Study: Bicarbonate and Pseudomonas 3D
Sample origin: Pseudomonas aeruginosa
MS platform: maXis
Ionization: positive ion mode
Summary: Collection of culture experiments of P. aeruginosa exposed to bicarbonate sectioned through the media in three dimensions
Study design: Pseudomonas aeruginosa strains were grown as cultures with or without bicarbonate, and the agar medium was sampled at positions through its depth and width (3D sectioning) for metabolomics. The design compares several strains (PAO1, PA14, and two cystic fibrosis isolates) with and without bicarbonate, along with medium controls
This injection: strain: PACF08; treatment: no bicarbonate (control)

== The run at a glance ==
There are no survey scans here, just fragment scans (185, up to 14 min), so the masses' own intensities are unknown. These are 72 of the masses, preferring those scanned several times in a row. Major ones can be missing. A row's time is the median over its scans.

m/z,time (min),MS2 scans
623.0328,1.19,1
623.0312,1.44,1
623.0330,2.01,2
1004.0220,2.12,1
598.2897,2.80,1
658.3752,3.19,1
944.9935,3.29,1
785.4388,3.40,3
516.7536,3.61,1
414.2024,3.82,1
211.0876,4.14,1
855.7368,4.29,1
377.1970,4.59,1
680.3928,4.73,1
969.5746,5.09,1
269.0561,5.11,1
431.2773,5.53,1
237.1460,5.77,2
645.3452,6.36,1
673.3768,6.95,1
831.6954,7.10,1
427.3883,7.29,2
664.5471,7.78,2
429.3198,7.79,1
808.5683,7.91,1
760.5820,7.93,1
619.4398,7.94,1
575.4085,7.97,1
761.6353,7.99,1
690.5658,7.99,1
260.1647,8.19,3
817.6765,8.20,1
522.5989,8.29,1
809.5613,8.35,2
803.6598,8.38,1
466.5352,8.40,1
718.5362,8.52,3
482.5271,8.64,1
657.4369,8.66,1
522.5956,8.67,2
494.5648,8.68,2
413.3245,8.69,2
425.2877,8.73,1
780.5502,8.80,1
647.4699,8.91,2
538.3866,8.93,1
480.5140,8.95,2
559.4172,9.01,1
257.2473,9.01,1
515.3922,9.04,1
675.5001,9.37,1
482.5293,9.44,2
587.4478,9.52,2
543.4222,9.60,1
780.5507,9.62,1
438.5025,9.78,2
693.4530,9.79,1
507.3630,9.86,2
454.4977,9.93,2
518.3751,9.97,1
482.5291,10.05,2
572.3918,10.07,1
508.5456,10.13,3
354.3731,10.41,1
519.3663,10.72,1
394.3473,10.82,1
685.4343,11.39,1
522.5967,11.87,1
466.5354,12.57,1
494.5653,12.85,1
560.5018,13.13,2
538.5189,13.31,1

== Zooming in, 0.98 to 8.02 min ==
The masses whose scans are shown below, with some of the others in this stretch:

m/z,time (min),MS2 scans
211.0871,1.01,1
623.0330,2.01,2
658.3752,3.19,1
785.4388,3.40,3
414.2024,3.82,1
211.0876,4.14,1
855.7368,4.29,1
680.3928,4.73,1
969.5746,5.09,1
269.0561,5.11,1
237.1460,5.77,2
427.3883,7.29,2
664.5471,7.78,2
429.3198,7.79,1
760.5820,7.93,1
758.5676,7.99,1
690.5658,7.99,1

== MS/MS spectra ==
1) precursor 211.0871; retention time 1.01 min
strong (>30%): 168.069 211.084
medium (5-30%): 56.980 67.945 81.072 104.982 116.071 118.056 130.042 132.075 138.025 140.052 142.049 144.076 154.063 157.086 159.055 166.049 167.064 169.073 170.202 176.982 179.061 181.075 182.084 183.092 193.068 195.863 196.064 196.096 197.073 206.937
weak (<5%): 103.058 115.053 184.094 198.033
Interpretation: C13H11N2O+; most likely C13H10N2O as [M+H]+. No structure assigned.
Fragment ions:
- 115.053 = C9H7+ (loss of C4H4N2O)
- 159.055 = C9H7N2O+ (loss of C4H4)
- 168.069 = C11H8N2+•
- 179.061 = C12H7N2+ (loss of CH4O)
- 181.075 = C12H9N2+ (loss of CH2O)
- 183.092 = C12H11N2+ (loss of CO)
- 196.064 = C12H8N2O+•
- 211.084 = C13H11N2O+ precursor
Possible structures (probability):
- Pyocyanin, C[n+]1c2ccccc2nc2c([O-])cccc21 as [M+H]+ 0.17
- 1-Methoxyphenazine, COc1cccc2nc3ccccc3nc12 as [M+H]+ 0.09
- C[n+]1c2ccccc2nc2cc(O)ccc21 as [M]+ 0.06
- other 0.68

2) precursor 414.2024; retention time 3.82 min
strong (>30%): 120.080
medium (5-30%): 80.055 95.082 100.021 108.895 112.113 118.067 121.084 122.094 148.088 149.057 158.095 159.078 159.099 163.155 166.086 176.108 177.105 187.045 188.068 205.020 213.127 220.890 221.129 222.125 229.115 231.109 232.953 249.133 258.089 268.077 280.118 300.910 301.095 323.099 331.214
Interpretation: Best ion formula, uncertain: C22H28N3O5+.
Fragment ions:
- 112.113 = C7H14N+
- 120.080 = C8H10N+
- 149.057 = C7H7N3O+•
- 158.095 = C11H12N+
- 159.078 = C9H9N3+•
- 166.086 = C9H12NO2+
- 213.127 = C15H17O+
- 221.129 = C12H17N2O2+
- 222.125 = C13H18O3+•
- 268.077 = C19H10NO+
- 280.118 = C14H18NO5+
- 301.095 = C19H13N2O2+

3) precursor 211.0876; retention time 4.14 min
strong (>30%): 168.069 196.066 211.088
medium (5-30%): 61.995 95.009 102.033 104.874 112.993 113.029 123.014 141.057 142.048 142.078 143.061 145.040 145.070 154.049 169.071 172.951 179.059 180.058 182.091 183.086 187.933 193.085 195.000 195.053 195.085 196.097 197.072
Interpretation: C13H11N2O+; most likely C13H10N2O as [M+H]+. No structure assigned. Some main peaks are unassigned, so the spectrum may be mixed.

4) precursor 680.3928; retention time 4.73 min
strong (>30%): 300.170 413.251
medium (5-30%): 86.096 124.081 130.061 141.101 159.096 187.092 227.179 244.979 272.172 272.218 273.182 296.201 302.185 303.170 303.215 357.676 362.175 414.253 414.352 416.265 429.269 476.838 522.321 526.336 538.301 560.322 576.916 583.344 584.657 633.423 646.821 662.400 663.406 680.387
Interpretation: Fragments with one fitting formula: 86.096 C5H12N+.

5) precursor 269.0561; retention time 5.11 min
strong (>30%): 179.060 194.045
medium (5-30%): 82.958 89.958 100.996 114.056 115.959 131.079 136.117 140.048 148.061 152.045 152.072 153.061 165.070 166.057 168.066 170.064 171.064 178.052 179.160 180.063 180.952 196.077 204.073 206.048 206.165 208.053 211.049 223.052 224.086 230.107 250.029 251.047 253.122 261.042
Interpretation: Tentatively Phenazine-1,6-dicarboxylic acid, O=C(O)c1cccc2nc3c(C(=O)O)cccc3nc12 or a related isomer (C14H8N2O4, [M+H]+).

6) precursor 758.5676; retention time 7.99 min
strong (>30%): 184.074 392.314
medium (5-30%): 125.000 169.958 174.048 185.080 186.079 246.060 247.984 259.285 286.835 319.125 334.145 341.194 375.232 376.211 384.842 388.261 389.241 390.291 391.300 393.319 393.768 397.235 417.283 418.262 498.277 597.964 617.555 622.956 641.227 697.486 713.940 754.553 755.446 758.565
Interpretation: Best ion formula, uncertain: C42H81NO8P+.
Fragment ions:
- 125.000 = C2H6O4P+
- 184.074 = C5H15NO4P+
- 375.232 = C26H31O2+
- 391.300 = C28H39O+
- 392.314 = C24H42NO3+
- 758.565 = C42H81NO8P+ precursor

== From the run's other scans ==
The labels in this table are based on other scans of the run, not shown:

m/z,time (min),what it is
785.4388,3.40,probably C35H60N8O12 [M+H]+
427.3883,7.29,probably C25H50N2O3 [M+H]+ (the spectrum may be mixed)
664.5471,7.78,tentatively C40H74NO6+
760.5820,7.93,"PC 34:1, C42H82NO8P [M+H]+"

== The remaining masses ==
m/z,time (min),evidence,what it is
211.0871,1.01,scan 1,probably C13H10N2O [M+H]+
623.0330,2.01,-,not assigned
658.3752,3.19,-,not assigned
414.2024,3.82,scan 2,tentatively C22H28N3O5+
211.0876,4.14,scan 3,probably C13H10N2O [M+H]+ (the spectrum may be mixed)
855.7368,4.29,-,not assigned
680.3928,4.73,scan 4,not assigned
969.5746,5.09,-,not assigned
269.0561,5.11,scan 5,"tentatively Phenazine-1,6-dicarboxylic acid or an isomer, C14H8N2O4 [M+H]+"
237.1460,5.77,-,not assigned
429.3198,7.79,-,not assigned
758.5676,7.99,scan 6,tentatively C42H81NO8P+
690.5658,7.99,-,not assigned